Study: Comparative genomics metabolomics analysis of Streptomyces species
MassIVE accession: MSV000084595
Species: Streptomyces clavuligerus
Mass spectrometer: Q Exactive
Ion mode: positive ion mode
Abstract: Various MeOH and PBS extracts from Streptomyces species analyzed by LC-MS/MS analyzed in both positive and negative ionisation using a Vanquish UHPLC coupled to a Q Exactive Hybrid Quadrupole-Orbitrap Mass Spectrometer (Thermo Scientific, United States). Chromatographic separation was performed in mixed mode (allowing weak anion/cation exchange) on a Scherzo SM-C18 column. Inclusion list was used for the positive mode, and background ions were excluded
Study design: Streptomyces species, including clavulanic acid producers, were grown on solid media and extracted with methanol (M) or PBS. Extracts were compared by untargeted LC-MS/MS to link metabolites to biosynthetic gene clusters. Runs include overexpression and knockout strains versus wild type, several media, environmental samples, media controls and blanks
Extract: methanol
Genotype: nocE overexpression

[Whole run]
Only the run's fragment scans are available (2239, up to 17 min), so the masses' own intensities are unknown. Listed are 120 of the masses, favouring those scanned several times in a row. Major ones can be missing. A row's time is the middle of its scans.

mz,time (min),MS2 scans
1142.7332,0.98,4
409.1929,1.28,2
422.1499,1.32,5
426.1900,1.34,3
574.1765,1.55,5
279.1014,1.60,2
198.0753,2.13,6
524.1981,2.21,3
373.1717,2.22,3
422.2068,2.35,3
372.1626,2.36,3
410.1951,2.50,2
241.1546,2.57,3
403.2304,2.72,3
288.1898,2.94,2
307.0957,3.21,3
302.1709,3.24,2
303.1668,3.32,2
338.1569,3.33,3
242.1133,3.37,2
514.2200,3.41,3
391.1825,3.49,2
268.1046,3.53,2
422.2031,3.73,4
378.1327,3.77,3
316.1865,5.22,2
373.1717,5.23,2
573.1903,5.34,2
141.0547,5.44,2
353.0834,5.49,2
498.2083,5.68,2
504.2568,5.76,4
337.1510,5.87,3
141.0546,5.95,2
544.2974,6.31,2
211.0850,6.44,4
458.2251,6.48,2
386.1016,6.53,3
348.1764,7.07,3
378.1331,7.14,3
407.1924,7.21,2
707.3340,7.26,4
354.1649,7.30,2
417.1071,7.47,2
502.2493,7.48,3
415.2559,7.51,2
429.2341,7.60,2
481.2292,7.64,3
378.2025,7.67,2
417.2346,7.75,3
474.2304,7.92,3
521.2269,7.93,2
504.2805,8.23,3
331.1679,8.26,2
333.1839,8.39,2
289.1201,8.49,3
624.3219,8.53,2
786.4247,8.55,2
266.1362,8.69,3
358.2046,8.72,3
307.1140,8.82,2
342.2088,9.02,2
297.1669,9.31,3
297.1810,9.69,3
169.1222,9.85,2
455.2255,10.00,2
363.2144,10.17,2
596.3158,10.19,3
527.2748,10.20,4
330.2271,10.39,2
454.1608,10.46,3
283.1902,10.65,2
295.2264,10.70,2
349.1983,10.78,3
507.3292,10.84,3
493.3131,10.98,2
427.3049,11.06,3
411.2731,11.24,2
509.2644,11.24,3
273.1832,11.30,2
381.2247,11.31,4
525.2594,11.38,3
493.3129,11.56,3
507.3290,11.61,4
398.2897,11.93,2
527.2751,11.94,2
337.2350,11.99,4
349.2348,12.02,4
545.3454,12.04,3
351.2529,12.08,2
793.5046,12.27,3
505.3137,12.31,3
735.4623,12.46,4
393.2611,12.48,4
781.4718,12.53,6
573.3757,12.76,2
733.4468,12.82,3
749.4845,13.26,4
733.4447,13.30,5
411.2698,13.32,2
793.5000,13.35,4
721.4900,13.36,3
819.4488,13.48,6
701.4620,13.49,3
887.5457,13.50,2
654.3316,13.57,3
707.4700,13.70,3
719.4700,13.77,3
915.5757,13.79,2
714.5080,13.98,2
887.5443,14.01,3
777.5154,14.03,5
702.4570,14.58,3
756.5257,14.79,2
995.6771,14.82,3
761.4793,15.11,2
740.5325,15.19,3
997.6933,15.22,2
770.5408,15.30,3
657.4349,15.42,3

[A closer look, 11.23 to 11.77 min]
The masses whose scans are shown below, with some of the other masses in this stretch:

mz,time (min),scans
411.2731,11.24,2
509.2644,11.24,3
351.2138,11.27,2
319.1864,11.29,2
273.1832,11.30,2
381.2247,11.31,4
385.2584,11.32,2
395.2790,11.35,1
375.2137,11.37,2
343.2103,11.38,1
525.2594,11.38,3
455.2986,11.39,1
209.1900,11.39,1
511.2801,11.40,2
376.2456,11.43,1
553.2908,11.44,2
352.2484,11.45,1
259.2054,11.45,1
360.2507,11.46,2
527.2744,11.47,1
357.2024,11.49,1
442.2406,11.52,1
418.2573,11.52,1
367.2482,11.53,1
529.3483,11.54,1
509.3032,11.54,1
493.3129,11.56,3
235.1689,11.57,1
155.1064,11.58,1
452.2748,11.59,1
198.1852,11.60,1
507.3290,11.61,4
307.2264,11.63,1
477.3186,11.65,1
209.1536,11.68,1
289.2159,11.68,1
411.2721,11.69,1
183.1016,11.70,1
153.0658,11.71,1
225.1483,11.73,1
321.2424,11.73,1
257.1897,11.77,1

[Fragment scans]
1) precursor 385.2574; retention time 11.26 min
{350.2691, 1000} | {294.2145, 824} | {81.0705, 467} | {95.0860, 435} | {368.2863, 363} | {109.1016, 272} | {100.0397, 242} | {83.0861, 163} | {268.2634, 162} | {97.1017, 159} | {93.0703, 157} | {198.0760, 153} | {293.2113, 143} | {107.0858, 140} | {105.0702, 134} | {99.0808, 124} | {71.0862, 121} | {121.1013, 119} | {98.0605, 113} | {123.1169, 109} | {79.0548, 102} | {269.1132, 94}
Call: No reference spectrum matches. No confident formula. Low-mass fragments fit 123.1169 C9H15+, 121.1013 C9H13+, 109.1016 C8H13+, 107.0858 C8H11+, 105.0702 C8H9+, 100.0397 C4H6NO2+, 99.0808 C6H11O+, 98.0605 C5H8NO+, 97.1017 C7H13+, 95.0860 C7H11+, 93.0703 C7H9+, 83.0861 C6H11+, 81.0705 C6H9+, 79.0548 C6H7+.

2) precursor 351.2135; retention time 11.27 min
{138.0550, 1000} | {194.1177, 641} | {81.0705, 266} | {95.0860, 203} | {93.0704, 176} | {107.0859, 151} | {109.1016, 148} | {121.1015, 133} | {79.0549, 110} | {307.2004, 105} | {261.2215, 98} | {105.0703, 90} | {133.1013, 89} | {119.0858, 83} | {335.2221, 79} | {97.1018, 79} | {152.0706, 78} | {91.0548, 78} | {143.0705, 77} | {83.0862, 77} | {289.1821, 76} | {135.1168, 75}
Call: Best ion formula, uncertain: C18H32NaO5+. This scan alone may not settle the call. Some main peaks are unassigned, so the spectrum may be mixed.

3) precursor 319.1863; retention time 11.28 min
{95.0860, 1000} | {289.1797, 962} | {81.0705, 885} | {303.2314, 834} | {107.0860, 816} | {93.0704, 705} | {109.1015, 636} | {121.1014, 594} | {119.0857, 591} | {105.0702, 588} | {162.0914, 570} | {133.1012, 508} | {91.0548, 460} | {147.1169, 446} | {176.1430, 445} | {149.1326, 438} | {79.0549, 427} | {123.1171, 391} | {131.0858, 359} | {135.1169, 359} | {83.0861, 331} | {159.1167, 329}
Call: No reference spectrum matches. No confident formula. Low-mass fragments fit 149.1326 C11H17+, 147.1169 C11H15+, 135.1169 C10H15+, 133.1012 C10H13+, 123.1171 C9H15+, 121.1014 C9H13+, 119.0857 C9H11+, 109.1015 C8H13+, 107.0860 C8H11+, 105.0702 C8H9+, 95.0860 C7H11+, 93.0704 C7H9+, 91.0548 C7H7+, 83.0861 C6H11+, 81.0705 C6H9+, 79.0549 C6H7+. Commonly read as 91.0548 (benzyl or tropylium), though other structures fit.

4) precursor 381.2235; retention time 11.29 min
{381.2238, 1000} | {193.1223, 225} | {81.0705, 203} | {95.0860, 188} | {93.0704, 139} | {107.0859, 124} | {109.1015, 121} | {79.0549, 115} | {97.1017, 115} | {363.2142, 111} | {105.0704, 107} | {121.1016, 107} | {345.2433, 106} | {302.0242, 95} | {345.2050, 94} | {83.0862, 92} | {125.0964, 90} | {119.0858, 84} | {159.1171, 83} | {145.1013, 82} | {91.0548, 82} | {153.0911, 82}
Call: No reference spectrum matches. Tentative formulas, best first: C16H33N2O8+ 0.32. Neutral losses: H2O to 363.2142. Low-mass fragments fit 159.1171 C12H15+, 145.1013 C11H13+, 125.0964 C8H13O+, 121.1016 C9H13+, 119.0858 C9H11+, 109.1015 C8H13+, 107.0859 C8H11+, 105.0704 C8H9+, 97.1017 C7H13+, 95.0860 C7H11+, 93.0704 C7H9+, 91.0548 C7H7+, 81.0705 C6H9+. Commonly read as 91.0548 (benzyl or tropylium), though other structures fit.

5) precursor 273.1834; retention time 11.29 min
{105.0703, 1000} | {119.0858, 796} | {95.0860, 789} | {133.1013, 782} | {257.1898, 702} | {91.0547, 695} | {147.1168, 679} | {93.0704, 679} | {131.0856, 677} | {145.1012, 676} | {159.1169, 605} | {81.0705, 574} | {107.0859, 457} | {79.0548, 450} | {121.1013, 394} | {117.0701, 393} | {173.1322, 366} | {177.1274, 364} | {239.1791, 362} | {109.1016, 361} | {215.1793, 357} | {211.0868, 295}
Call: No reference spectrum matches. No confident formula. Low-mass fragments fit 173.1322 C13H17+, 159.1169 C12H15+, 147.1168 C11H15+, 145.1012 C11H13+, 133.1013 C10H13+, 131.0856 C10H11+, 121.1013 C9H13+, 119.0858 C9H11+, 117.0701 C9H9+, 109.1016 C8H13+, 107.0859 C8H11+, 105.0703 C8H9+, 95.0860 C7H11+, 93.0704 C7H9+, 91.0547 C7H7+, 81.0705 C6H9+, 79.0548 C6H7+. Commonly read as 91.0547 (benzyl or tropylium), though other structures fit.

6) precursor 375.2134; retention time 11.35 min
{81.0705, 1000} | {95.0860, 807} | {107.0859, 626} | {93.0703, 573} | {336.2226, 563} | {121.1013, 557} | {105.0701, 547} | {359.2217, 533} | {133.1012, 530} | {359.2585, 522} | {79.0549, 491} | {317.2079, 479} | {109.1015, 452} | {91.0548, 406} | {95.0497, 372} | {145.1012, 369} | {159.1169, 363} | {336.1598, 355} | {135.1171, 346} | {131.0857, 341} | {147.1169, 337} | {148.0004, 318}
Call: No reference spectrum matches. No confident formula. Low-mass fragments fit 159.1169 C12H15+, 147.1169 C11H15+, 145.1012 C11H13+, 135.1171 C10H15+, 133.1012 C10H13+, 131.0857 C10H11+, 121.1013 C9H13+, 109.1015 C8H13+, 107.0859 C8H11+, 105.0701 C8H9+, 95.0860 C7H11+, 95.0497 C6H7O+, 93.0703 C7H9+, 91.0548 C7H7+, 81.0705 C6H9+. Commonly read as 91.0548 (benzyl or tropylium), though other structures fit.

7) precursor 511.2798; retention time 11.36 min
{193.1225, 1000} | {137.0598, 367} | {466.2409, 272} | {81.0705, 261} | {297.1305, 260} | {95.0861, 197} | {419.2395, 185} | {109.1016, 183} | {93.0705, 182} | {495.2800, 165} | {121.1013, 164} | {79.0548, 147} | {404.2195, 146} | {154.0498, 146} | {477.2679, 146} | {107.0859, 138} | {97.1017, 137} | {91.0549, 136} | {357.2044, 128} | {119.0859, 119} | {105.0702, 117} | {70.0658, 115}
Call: C29H39N2O6+; most likely C29H38N2O6 as [M+H]+. No structure assigned. This scan alone may not settle the call.
Fragment ions:
- m/z 70.0658 C4H8N+
- m/z 79.0548 C6H7+
- m/z 81.0705 C6H9+
- m/z 91.0549 C7H7+
- m/z 93.0705 C7H9+
- m/z 95.0861 C7H11+
- m/z 97.1017 C7H13+
- m/z 105.0702 C8H9+
- m/z 107.0859 C8H11+
- m/z 109.1016 C8H13+
- m/z 119.0859 C9H11+
- m/z 121.1013 C9H13+
- m/z 137.0598 C8H9O2+
- m/z 154.0498 C7H8NO3+
- m/z 193.1225 C12H17O2+
- m/z 404.2195 C23H32O6+•

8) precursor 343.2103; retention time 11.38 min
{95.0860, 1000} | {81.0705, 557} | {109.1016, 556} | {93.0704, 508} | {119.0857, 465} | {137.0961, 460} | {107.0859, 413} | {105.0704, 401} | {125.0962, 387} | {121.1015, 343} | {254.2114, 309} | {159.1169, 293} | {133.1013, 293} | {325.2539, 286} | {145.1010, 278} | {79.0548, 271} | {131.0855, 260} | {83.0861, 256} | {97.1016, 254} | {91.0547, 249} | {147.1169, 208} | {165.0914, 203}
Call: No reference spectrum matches. No confident formula. Low-mass fragments fit 165.0914 C10H13O2+, 159.1169 C12H15+, 147.1169 C11H15+, 145.1010 C11H13+, 137.0961 C9H13O+, 133.1013 C10H13+, 131.0855 C10H11+, 125.0962 C8H13O+, 121.1015 C9H13+, 119.0857 C9H11+, 109.1016 C8H13+, 107.0859 C8H11+, 105.0704 C8H9+, 97.1016 C7H13+, 95.0860 C7H11+, 93.0704 C7H9+, 91.0547 C7H7+, 83.0861 C6H11+, 81.0705 C6H9+, 79.0548 C6H7+. Commonly read as 91.0547 (benzyl or tropylium), though other structures fit.

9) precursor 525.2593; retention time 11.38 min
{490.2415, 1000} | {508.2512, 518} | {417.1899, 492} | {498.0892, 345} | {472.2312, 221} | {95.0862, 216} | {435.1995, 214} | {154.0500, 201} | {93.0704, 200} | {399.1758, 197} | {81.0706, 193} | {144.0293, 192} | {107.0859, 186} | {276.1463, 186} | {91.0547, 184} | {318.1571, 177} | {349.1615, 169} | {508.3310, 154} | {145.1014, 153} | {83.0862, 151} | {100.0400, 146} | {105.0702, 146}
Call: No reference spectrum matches. No confident formula. Low-mass fragments fit 154.0500 C7H8NO3+, 145.1014 C11H13+, 144.0293 C5H6NO4+, 107.0859 C8H11+, 105.0702 C8H9+, 93.0704 C7H9+, 91.0547 C7H7+. Commonly read as 91.0547 (benzyl or tropylium), though other structures fit.

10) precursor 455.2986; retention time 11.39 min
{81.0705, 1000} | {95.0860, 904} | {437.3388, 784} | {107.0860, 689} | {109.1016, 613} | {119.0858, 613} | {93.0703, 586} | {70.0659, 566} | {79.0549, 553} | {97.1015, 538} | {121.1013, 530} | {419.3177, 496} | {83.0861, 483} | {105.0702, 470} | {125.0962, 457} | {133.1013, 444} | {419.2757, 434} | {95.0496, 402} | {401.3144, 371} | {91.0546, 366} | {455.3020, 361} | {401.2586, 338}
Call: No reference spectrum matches. No confident formula. Low-mass fragments fit 133.1013 C10H13+, 125.0962 C8H13O+, 121.1013 C9H13+, 119.0858 C9H11+, 109.1016 C8H13+, 107.0860 C8H11+, 105.0702 C8H9+, 97.1015 C7H13+, 95.0860 C7H11+, 95.0496 C6H7O+, 93.0703 C7H9+, 91.0546 C7H7+, 83.0861 C6H11+, 81.0705 C6H9+. Commonly read as 91.0546 (benzyl or tropylium), though other structures fit.

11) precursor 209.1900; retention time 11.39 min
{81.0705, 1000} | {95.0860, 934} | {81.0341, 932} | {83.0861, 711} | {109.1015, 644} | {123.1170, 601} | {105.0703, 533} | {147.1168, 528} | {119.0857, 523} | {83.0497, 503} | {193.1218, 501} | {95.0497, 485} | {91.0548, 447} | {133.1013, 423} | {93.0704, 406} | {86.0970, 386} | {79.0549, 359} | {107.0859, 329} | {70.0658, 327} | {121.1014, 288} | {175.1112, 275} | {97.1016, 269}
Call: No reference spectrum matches. No confident formula. Low-mass fragments fit 123.1170 C9H15+, 121.1014 C9H13+, 109.1015 C8H13+, 107.0859 C8H11+, 97.1016 C7H13+, 95.0860 C7H11+, 95.0497 C6H7O+, 93.0704 C7H9+, 83.0861 C6H11+, 83.0497 C5H7O+, 81.0705 C6H9+, 81.0341 C5H5O+.

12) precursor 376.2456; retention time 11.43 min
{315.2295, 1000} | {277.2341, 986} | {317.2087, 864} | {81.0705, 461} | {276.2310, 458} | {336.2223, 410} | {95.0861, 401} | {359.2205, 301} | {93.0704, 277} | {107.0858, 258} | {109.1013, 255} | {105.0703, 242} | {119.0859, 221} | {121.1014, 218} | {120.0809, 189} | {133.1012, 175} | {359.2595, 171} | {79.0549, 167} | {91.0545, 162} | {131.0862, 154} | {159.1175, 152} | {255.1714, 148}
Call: Best ion formula, uncertain: C20H35NNaO4+.
Fragment ions:
- m/z 79.0549 C6H7+
- m/z 81.0705 C6H9+
- m/z 91.0545 C7H7+
- m/z 93.0704 C7H9+
- m/z 95.0861 C7H11+
- m/z 105.0703 C8H9+
- m/z 107.0858 C8H11+
- m/z 109.1013 C8H13+
- m/z 119.0859 C9H11+
- m/z 120.0809 C8H10N+
- m/z 121.1014 C9H13+
- m/z 131.0862 C10H11+
- m/z 133.1012 C10H13+
- m/z 159.1175 C12H15+
- m/z 255.1714 C16H24NaO+
- m/z 276.2310 C16H31NNaO+
- m/z 315.2295 C19H32NaO2+ (loss of CH3NO2)
- m/z 317.2087 C18H30NaO3+ (loss of C2H5NO)
- m/z 359.2205 C20H32NaO4+ (loss of NH3)

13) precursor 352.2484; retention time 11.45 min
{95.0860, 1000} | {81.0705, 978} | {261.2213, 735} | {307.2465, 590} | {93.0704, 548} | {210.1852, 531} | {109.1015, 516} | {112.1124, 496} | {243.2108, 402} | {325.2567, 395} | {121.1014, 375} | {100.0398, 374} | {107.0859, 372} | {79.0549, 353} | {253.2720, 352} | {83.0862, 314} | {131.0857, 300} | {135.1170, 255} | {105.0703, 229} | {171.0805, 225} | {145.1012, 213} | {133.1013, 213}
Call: Best ion formula, uncertain: C20H34NO4+.
Fragment ions:
- m/z 79.0549 C6H7+
- m/z 81.0705 C6H9+
- m/z 83.0862 C6H11+
- m/z 93.0704 C7H9+
- m/z 95.0860 C7H11+
- m/z 105.0703 C8H9+
- m/z 107.0859 C8H11+
- m/z 109.1015 C8H13+
- m/z 121.1014 C9H13+
- m/z 131.0857 C10H11+
- m/z 133.1013 C10H13+
- m/z 135.1170 C10H15+
- m/z 145.1012 C11H13+
- m/z 171.0805 C12H11O+
- m/z 210.1852 C13H24NO+
- m/z 243.2108 C18H27+
- m/z 261.2213 C18H29O+ (loss of C2H5NO3)

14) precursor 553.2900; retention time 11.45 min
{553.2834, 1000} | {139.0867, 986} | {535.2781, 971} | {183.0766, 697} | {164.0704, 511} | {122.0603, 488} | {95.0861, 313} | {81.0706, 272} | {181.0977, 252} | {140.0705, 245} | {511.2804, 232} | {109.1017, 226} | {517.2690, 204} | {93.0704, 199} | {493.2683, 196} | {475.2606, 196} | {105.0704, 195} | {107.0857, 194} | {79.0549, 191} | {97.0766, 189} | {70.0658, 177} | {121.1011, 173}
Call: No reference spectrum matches. No confident formula. Neutral losses: 2 H2O to 517.2690, C2H2O to 511.2804. Low-mass fragments fit 140.0705 C7H10NO2+, 139.0867 C7H11N2O+, 122.0603 C7H8NO+, 121.1011 C9H13+, 109.1017 C8H13+, 107.0857 C8H11+, 105.0704 C8H9+, 97.0766 C5H9N2+, 95.0861 C7H11+, 93.0704 C7H9+.

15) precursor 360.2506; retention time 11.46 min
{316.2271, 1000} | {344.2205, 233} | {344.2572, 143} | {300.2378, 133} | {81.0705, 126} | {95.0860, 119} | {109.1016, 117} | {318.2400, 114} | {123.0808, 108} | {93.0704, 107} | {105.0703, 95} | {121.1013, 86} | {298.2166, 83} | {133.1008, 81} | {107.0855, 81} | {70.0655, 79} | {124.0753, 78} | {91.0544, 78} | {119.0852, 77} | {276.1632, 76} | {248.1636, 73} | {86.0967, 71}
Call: Best ion formula, uncertain: C20H35NNaO3+. This ion alone may not settle the call.

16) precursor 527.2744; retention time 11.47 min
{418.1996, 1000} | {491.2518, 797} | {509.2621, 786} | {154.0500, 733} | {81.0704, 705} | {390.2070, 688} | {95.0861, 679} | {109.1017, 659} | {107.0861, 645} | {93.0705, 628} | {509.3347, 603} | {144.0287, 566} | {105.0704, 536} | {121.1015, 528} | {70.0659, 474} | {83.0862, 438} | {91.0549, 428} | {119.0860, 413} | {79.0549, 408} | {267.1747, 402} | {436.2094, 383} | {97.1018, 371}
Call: Best ion formula, uncertain: C29H39N2O7+. This ion alone may not settle the call.
Fragment ions:
- m/z 70.0659 C4H8N+
- m/z 79.0549 C6H7+
- m/z 81.0704 C6H9+
- m/z 83.0862 C6H11+
- m/z 91.0549 C7H7+
- m/z 93.0705 C7H9+
- m/z 95.0861 C7H11+
- m/z 97.1018 C7H13+
- m/z 105.0704 C8H9+
- m/z 107.0861 C8H11+
- m/z 109.1017 C8H13+
- m/z 119.0860 C9H11+
- m/z 121.1015 C9H13+
- m/z 144.0287 C5H6NO4+
- m/z 154.0500 C7H8NO3+
- m/z 267.1747 C19H23O+
- m/z 390.2070 C25H28NO3+
- m/z 418.1996 C23H30O7+•

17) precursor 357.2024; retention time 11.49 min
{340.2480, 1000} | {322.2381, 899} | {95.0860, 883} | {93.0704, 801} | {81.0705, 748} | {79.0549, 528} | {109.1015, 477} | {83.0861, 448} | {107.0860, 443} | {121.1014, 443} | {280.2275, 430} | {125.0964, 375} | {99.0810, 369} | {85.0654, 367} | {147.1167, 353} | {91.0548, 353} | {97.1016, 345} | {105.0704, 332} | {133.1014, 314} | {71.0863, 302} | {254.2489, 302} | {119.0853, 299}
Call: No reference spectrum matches. No confident formula. Low-mass fragments fit 147.1167 C11H15+, 133.1014 C10H13+, 125.0964 C8H13O+, 121.1014 C9H13+, 119.0853 C9H11+, 109.1015 C8H13+, 107.0860 C8H11+, 105.0704 C8H9+, 99.0810 C6H11O+, 97.1016 C7H13+, 95.0860 C7H11+, 93.0704 C7H9+, 91.0548 C7H7+, 85.0654 C5H9O+, 83.0861 C6H11+, 81.0705 C6H9+. Commonly read as 91.0548 (benzyl or tropylium), though other structures fit.

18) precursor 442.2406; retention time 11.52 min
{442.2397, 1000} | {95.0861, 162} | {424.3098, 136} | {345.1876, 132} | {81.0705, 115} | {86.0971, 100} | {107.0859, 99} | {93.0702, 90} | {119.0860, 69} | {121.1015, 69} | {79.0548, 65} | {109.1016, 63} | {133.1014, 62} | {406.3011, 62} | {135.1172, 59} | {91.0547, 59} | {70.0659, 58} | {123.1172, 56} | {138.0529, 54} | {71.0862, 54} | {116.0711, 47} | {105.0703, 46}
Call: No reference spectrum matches. No confident formula. Low-mass fragments fit 135.1172 C10H15+, 133.1014 C10H13+, 123.1172 C9H15+, 121.1015 C9H13+, 119.0860 C9H11+, 116.0711 C5H10NO2+, 109.1016 C8H13+, 107.0859 C8H11+, 105.0703 C8H9+, 95.0861 C7H11+, 93.0702 C7H9+, 91.0547 C7H7+, 79.0548 C6H7+. Commonly read as 91.0547 (benzyl or tropylium), though other structures fit.

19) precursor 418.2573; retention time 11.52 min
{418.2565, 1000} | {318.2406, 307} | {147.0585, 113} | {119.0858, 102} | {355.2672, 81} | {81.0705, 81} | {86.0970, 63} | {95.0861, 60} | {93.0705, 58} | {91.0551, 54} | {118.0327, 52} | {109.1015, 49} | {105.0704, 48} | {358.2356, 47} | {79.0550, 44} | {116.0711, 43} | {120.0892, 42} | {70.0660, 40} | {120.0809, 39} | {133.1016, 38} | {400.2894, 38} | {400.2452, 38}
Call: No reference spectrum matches. No confident formula. Neutral losses: C2H4O2 to 358.2356. Low-mass fragments fit 133.1016 C10H13+, 120.0809 C8H10N+, 119.0858 C9H11+, 116.0711 C5H10NO2+, 109.1015 C8H13+, 105.0704 C8H9+, 95.0861 C7H11+, 93.0705 C7H9+, 86.0970 C5H12N+. Commonly read as 86.0970 (leucine or isoleucine immonium), though other structures fit.

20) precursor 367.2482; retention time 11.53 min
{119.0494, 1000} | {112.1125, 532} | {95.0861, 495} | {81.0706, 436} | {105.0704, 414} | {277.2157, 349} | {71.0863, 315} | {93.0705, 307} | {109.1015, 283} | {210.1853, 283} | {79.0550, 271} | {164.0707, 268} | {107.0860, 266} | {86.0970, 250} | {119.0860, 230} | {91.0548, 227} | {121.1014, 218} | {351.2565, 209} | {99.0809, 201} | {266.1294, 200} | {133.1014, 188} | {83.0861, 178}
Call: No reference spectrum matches. No confident formula. Low-mass fragments fit 133.1014 C10H13+, 121.1014 C9H13+, 119.0860 C9H11+, 112.1125 C7H14N+, 109.1015 C8H13+, 107.0860 C8H11+, 105.0704 C8H9+, 99.0809 C6H11O+, 95.0861 C7H11+, 93.0705 C7H9+, 91.0548 C7H7+, 86.0970 C5H12N+, 83.0861 C6H11+. Commonly read as 91.0548 (benzyl or tropylium), 86.0970 (leucine or isoleucine immonium), though other structures fit.

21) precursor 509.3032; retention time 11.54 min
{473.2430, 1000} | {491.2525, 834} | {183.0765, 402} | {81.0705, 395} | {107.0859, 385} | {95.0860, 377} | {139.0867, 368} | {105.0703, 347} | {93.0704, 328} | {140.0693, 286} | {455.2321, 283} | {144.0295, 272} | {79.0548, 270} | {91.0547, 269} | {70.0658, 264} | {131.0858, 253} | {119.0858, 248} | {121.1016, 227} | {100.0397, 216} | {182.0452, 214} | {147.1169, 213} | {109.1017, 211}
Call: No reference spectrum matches. No confident formula. Low-mass fragments fit 147.1169 C11H15+, 144.0295 C5H6NO4+, 139.0867 C7H11N2O+, 131.0858 C10H11+, 121.1016 C9H13+, 119.0858 C9H11+, 109.1017 C8H13+, 107.0859 C8H11+, 105.0703 C8H9+, 100.0397 C4H6NO2+, 95.0860 C7H11+, 93.0704 C7H9+, 91.0547 C7H7+, 81.0705 C6H9+, 79.0548 C6H7+. Commonly read as 91.0547 (benzyl or tropylium), though other structures fit.

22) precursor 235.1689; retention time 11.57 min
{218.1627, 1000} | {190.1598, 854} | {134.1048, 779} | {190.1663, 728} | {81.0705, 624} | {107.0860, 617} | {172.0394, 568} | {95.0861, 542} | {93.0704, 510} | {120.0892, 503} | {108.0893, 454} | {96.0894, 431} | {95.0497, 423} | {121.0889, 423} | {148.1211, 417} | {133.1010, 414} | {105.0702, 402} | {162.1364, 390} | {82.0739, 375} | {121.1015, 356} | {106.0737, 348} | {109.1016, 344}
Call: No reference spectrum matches. No confident formula. Low-mass fragments fit 133.1010 C10H13+, 121.1015 C9H13+, 109.1016 C8H13+, 107.0860 C8H11+, 105.0702 C8H9+, 95.0861 C7H11+, 95.0497 C6H7O+, 93.0704 C7H9+.

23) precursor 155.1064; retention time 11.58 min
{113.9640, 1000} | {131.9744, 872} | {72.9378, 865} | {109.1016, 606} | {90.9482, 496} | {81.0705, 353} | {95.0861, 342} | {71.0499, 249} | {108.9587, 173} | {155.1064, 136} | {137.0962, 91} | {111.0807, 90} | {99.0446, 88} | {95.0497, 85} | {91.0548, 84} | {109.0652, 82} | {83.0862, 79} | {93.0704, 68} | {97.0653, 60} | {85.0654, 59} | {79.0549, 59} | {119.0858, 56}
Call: C9H15O2+; most likely C9H14O2 as [M+H]+. No structure assigned. Some main peaks are unassigned, so the spectrum may be mixed.

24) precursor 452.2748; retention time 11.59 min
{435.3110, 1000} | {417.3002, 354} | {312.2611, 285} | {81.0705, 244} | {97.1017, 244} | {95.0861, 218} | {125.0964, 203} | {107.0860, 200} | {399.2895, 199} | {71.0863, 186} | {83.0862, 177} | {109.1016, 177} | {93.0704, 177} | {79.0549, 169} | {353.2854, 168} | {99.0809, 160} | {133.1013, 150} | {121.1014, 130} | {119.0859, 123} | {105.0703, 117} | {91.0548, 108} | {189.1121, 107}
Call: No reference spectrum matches. No confident formula. Low-mass fragments fit 133.1013 C10H13+, 125.0964 C8H13O+, 121.1014 C9H13+, 119.0859 C9H11+, 109.1016 C8H13+, 107.0860 C8H11+, 105.0703 C8H9+, 99.0809 C6H11O+, 97.1017 C7H13+, 95.0861 C7H11+, 93.0704 C7H9+, 91.0548 C7H7+, 83.0862 C6H11+.

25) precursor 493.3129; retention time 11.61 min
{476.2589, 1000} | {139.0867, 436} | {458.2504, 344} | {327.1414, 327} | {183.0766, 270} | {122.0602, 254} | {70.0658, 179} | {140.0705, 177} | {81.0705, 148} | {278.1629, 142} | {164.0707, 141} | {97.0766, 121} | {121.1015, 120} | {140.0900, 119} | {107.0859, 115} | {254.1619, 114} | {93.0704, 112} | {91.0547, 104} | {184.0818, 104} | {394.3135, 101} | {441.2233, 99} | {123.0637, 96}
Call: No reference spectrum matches. No confident formula. Low-mass fragments fit 140.0705 C7H10NO2+, 139.0867 C7H11N2O+, 122.0602 C7H8NO+, 121.1015 C9H13+, 107.0859 C8H11+, 97.0766 C5H9N2+, 93.0704 C7H9+, 91.0547 C7H7+, 81.0705 C6H9+.

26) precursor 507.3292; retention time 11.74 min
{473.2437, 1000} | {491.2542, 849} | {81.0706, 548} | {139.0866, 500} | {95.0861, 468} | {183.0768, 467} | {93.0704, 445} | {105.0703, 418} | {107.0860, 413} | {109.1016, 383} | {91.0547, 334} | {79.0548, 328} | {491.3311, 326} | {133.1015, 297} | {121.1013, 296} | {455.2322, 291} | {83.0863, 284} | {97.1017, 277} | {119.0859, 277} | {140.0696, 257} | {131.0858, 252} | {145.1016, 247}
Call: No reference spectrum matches. No confident formula. Low-mass fragments fit 145.1016 C11H13+, 139.0866 C7H11N2O+, 133.1015 C10H13+, 131.0858 C10H11+, 121.1013 C9H13+, 119.0859 C9H11+, 109.1016 C8H13+, 107.0860 C8H11+, 105.0703 C8H9+, 97.1017 C7H13+, 95.0861 C7H11+, 93.0704 C7H9+, 91.0547 C7H7+, 79.0548 C6H7+. Commonly read as 91.0547 (benzyl or tropylium), though other structures fit.

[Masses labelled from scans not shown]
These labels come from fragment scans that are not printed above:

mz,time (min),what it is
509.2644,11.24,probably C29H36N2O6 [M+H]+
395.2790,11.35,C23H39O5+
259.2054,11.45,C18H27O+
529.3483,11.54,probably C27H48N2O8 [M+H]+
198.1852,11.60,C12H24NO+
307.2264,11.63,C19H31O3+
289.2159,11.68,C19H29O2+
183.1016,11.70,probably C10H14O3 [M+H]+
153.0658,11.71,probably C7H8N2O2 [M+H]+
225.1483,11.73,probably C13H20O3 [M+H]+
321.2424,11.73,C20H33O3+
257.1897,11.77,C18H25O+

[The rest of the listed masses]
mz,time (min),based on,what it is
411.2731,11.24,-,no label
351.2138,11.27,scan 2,tentatively C18H32NaO5+ (the spectrum may be mixed)
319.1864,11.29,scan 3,no label
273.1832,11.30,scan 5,no label
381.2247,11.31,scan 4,no label
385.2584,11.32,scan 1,no label
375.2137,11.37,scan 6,no label
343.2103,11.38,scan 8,no label
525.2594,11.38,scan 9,no label
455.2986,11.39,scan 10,no label
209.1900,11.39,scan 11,no label
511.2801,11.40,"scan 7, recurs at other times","probably C29H38N2O6 [M+H]+ (perhaps background, or a peak's tail)"
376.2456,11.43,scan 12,tentatively C20H35NNaO4+
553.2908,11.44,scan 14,no label
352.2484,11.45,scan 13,tentatively C20H34NO4+
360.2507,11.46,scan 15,tentatively C20H35NNaO3+
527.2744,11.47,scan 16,tentatively C29H39N2O7+
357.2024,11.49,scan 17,no label
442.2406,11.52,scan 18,no label
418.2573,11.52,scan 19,no label
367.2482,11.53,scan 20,no label
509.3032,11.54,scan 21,no label
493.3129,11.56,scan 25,no label
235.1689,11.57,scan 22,no label
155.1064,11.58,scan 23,probably C9H14O2 [M+H]+ (the spectrum may be mixed)
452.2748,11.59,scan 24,no label
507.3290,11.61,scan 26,no label
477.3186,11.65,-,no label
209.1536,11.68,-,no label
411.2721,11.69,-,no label